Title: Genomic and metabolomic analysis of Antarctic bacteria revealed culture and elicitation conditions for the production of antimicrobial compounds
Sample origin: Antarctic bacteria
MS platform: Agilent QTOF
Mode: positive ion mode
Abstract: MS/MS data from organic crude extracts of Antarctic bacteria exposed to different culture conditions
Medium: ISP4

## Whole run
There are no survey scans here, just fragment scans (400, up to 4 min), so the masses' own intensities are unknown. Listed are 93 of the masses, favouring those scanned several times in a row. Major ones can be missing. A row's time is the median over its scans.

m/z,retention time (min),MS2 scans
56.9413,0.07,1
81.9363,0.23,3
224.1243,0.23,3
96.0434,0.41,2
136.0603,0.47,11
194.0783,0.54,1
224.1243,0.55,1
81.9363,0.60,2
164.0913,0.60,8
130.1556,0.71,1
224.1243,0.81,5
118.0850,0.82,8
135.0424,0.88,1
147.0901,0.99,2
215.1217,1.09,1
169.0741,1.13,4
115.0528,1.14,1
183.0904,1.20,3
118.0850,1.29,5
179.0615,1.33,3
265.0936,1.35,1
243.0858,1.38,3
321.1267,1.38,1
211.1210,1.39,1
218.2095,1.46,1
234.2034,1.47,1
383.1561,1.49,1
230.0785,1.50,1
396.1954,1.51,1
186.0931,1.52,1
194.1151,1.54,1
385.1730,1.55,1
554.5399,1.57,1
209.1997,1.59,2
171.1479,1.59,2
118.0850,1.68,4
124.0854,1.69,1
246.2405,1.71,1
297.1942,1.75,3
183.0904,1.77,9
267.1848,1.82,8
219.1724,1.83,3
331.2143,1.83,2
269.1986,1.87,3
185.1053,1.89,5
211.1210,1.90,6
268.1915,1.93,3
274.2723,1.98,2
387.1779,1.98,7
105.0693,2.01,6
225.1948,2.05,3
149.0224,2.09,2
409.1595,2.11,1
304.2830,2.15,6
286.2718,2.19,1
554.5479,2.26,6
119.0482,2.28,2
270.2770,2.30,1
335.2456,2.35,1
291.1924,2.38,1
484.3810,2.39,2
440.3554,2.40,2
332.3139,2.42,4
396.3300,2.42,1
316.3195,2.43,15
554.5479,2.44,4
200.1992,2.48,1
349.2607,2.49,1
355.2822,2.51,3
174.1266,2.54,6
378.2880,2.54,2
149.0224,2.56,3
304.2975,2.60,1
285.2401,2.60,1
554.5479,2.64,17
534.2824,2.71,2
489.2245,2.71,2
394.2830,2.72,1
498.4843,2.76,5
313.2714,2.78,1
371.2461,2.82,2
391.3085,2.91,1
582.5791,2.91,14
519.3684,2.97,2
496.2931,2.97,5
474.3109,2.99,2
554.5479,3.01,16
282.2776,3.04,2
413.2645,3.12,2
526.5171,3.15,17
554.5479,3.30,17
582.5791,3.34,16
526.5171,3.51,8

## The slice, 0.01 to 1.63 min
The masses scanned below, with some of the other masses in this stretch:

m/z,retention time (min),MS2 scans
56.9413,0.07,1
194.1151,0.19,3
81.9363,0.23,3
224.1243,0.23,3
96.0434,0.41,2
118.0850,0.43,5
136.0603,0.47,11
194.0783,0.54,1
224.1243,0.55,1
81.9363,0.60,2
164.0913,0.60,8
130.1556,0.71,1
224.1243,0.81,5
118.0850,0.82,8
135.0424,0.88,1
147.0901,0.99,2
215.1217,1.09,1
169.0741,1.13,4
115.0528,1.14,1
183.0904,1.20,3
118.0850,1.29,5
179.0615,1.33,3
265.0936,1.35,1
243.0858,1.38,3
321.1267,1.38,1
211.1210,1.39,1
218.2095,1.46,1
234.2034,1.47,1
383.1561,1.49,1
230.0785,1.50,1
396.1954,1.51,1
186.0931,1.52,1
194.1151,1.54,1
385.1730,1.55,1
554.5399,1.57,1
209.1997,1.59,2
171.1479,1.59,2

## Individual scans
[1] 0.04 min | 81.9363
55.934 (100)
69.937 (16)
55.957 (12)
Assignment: Reads as inorganic or metal-containing ion. (p = 0.80)

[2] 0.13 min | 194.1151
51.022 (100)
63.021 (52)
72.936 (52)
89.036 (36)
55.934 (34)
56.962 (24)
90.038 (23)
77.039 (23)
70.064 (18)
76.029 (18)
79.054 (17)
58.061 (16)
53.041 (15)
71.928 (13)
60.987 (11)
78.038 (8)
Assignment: Ion C11H16NO2+, likely [M+H]+ of C11H15NO2; structure open. This scan alone may not settle the call. (p = 0.85)

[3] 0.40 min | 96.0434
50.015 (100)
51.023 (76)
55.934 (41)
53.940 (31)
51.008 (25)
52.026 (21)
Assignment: Mass differences fit CH3NO to 51.023. Tentative composition C5H6NO+. (p = 0.60)

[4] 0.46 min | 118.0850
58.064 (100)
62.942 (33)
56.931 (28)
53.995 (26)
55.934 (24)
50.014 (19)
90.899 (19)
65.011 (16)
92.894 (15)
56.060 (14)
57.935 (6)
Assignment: Mass differences fit C2H4O2 to 58.064. Composition C5H12NO2+; not identified further. This scan alone may not settle the call. Some main peaks are unassigned, so the spectrum may be mixed.

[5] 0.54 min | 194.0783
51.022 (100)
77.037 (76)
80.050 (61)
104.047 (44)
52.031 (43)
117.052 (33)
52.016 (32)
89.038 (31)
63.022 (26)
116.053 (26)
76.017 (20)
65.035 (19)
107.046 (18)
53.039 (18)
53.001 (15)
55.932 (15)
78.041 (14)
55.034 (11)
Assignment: Mass differences fit C5H7NO3 to 65.035. Composition C10H12NO3+; not identified further. This scan alone may not settle the call. (p = 0.92).
Possible structures for C10H11NO3 [M+H]+ (probability): N-methyl-2,3-dihydro-1,4-benzodioxine-3-carboxamide, CNC(=O)C1COc2ccccc2O1 0.14 | other 0.86

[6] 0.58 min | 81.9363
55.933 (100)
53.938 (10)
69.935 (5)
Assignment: Reads as inorganic or metal-containing ion. (p = 0.80)

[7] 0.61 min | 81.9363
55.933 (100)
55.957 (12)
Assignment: Reads as inorganic or metal-containing ion. (p = 0.80)

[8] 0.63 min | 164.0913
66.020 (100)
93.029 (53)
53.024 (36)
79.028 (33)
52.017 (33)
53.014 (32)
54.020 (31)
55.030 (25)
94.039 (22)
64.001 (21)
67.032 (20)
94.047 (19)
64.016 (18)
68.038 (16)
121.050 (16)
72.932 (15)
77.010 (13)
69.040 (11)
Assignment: Likely 6-dimethylaminopurine, CN(C)c1ncnc2nc[nH]c12 (C7H9N5, [M+H]+). This scan alone may not settle the call. (p = 0.82).
Possible structures for C7H9N5 [M+H]+ (probability): 6-dimethylaminopurine, CN(C)c1ncnc2nc[nH]c12 0.82 | other 0.18

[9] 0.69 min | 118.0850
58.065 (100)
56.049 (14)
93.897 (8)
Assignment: Mass differences fit C2H4O2 to 58.065. Fragment formulas: 58.065 C3H8N+, 56.049 C3H6N+. Composition C5H12NO2+; not identified further. (p = 0.94)

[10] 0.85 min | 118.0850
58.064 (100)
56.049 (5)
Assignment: Mass differences fit C2H4O2 to 58.064. Composition C5H12NO2+; not identified further. This scan alone may not settle the call. (p = 0.94)

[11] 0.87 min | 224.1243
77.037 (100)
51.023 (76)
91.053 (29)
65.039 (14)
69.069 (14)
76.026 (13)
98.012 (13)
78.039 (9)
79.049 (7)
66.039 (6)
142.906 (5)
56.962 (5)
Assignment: Fragments with one fitting formula: 69.069 C5H9+. Formula candidates: C8H22N3S2+, score 0.08.

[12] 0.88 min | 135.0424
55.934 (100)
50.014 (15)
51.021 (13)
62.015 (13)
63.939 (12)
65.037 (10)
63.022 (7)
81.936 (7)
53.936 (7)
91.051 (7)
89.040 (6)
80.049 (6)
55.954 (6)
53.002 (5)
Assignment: Fragments: 89.040 C7H5+, 65.037 C5H5+, 63.022 C5H3+, 53.002 C3HO+. Tentative composition C8H7O2+. Some main peaks are unassigned, so the spectrum may be mixed.

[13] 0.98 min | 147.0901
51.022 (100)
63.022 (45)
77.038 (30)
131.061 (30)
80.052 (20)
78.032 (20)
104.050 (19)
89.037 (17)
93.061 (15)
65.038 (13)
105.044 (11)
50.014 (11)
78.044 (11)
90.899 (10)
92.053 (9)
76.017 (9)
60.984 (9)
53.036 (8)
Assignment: Mass differences fit C3H6 to 105.044. Fragments: 63.022 C5H3+, 51.022 C4H3+. Ion C9H11N2+, likely [M+H]+ of C9H10N2; structure open. (p = 0.79).
Possible structures for C9H10N2 [M+H]+ (probability): Dimethylbenzimidazole, Cc1cc2nc[nH]c2cc1C 0.50 | 1,3-Dimethylpyrrolo[1,2-a]pyrazine, Cc1cn2cccc2c(C)n1 0.06 | 3,4-Dimethylpyrrolo[1,2-a]pyrazine, Cc1ncc2cccn2c1C 0.05 | other 0.39

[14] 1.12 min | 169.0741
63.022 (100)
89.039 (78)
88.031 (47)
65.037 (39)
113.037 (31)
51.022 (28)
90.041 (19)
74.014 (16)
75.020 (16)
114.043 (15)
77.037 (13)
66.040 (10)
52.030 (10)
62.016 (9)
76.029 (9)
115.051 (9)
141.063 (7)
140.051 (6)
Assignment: Peaks explained: 113.037 C9H5+, 89.039 C7H5+, 65.037 C5H5+, 63.022 C5H3+. Tentatively Norharman, c1ccc2c(c1)[nH]c1cnccc12 (C11H8N2, [M+H]+). (p = 0.53).
Possible structures for C11H8N2 [M+H]+ (probability): Norharman, c1ccc2c(c1)[nH]c1cnccc12 0.53 | C1=Cc2c[nH]c3cccc(c23)C=N1 0.04 | other 0.43

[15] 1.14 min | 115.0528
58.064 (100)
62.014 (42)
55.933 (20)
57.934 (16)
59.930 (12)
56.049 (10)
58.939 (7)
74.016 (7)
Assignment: Tentative composition C9H7+. May be an in-source fragment. Some main peaks are unassigned, so the spectrum may be mixed.

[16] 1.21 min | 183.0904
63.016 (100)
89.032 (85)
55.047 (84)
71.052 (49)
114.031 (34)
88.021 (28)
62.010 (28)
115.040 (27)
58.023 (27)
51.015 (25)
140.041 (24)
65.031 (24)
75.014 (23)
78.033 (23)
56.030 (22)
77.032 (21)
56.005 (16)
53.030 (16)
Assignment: Tentative composition C12H11N2+. This scan alone may not settle the call. Some main peaks are unassigned, so the spectrum may be mixed.

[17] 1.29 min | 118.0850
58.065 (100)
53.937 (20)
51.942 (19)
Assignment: Mass differences fit C2H4O2 to 58.065. Composition C5H12NO2+; not identified further. (p = 0.92)

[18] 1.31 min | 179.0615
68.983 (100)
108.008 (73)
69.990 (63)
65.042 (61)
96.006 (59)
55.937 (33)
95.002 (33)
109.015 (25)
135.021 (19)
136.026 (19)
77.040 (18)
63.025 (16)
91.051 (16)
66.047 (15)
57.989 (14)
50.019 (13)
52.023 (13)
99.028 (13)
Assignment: Composition C9H11N2S+; not identified further. This scan alone may not settle the call. Some main peaks are unassigned, so the spectrum may be mixed.

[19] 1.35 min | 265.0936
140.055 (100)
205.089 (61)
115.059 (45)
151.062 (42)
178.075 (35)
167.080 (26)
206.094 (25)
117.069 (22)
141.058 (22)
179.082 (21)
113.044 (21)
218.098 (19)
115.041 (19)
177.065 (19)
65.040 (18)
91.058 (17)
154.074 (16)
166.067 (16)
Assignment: Tentative composition C16H13N2O2+. This scan alone may not settle the call.

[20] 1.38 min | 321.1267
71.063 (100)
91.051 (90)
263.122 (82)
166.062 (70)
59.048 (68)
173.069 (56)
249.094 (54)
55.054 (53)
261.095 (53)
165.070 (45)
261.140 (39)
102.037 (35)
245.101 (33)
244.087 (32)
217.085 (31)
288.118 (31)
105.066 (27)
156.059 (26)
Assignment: Fragments with one fitting formula: 59.048 C3H7O+, 55.054 C4H7+.

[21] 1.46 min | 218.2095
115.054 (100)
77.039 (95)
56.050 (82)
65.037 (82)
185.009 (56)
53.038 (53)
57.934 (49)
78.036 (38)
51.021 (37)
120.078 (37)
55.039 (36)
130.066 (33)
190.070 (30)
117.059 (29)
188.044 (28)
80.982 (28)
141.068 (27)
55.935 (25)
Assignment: Tentative composition C12H28NO2+. This scan alone may not settle the call. Some main peaks are unassigned, so the spectrum may be mixed.

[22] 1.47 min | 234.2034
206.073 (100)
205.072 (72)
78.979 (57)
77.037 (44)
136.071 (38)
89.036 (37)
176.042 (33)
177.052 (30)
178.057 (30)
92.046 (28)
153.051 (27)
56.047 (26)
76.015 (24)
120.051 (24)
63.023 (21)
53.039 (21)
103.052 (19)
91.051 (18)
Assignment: Tentative composition C12H28NO3+. This scan alone may not settle the call. Some main peaks are unassigned, so the spectrum may be mixed.

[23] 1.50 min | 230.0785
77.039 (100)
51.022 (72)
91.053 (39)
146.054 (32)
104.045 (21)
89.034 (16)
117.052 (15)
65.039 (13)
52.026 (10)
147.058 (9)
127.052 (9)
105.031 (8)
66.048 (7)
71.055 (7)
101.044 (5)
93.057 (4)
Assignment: Fragments: 91.053 C7H7+, 77.039 C6H5+, 51.022 C4H3+. Tentative composition C13H12NO3+. (p = 0.51)

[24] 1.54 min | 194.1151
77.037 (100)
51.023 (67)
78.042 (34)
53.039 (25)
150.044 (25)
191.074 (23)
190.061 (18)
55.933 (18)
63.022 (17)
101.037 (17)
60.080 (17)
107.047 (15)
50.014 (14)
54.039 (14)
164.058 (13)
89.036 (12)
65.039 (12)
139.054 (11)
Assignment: Peaks explained: 77.037 C6H5+, 53.039 C4H5+, 51.023 C4H3+. Tentative composition C11H16NO2+. (p = 0.57)

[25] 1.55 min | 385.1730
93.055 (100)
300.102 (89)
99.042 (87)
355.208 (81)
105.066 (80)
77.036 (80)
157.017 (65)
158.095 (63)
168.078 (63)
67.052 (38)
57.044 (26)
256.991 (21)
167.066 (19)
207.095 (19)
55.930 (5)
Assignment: Tentative composition C21H25N2O5+. This ion alone may not settle the call. (p = 0.70)

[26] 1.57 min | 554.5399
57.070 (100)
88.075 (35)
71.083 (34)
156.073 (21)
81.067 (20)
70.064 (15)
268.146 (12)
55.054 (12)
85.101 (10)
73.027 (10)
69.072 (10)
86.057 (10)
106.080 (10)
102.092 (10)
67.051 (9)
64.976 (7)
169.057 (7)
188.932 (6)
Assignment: Fragments with one fitting formula: 88.075 C4H10NO+, 85.101 C6H13+, 70.064 C4H8N+, 57.070 C4H9+, 55.054 C4H7+.

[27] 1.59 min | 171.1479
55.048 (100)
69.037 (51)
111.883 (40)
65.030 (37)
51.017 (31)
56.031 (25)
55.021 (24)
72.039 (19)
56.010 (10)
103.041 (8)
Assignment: Tentative composition C9H19N2O+. This scan alone may not settle the call. Some main peaks are unassigned, so the spectrum may be mixed.

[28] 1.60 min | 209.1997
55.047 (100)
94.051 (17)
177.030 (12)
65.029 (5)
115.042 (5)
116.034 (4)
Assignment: Tentative composition C13H25N2+. This scan alone may not settle the call. Some main peaks are unassigned, so the spectrum may be mixed.

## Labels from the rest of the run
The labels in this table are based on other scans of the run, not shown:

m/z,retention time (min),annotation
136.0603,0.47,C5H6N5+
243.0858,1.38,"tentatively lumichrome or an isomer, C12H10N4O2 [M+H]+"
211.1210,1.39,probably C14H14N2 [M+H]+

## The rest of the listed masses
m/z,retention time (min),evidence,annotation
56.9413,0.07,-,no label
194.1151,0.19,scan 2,probably C11H15NO2 [M+H]+
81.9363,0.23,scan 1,probably an inorganic or metal-containing ion
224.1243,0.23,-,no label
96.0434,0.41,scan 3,tentatively C5H6NO+
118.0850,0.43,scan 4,probably C5H12NO2+ (the spectrum may be mixed)
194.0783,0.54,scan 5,probably C10H12NO3+
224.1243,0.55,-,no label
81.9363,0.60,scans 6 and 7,probably an inorganic or metal-containing ion
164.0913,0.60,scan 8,"likely 6-dimethylaminopurine, C7H9N5 [M+H]+"
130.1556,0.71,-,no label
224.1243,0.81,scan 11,no label
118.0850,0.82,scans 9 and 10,C5H12NO2+
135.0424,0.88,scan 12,tentatively C8H7O2+ (the spectrum may be mixed)
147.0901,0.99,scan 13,probably C9H10N2 [M+H]+
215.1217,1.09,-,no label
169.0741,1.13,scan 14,"tentatively Norharman, C11H8N2 [M+H]+"
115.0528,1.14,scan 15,tentatively C9H7+ (the spectrum may be mixed)
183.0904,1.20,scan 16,tentatively C12H11N2+ (the spectrum may be mixed)
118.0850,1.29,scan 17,C5H12NO2+
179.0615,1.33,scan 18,probably C9H11N2S+ (the spectrum may be mixed)
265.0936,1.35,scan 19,tentatively C16H13N2O2+
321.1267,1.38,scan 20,no label
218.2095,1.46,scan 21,tentatively C12H28NO2+ (the spectrum may be mixed)
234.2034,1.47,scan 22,tentatively C12H28NO3+ (the spectrum may be mixed)
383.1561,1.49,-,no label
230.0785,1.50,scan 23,tentatively C13H12NO3+
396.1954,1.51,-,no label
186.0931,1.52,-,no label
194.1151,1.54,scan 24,tentatively C11H16NO2+
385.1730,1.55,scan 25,tentatively C21H25N2O5+
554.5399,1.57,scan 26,no label
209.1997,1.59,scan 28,tentatively C13H25N2+ (the spectrum may be mixed)
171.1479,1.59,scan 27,tentatively C9H19N2O+ (the spectrum may be mixed)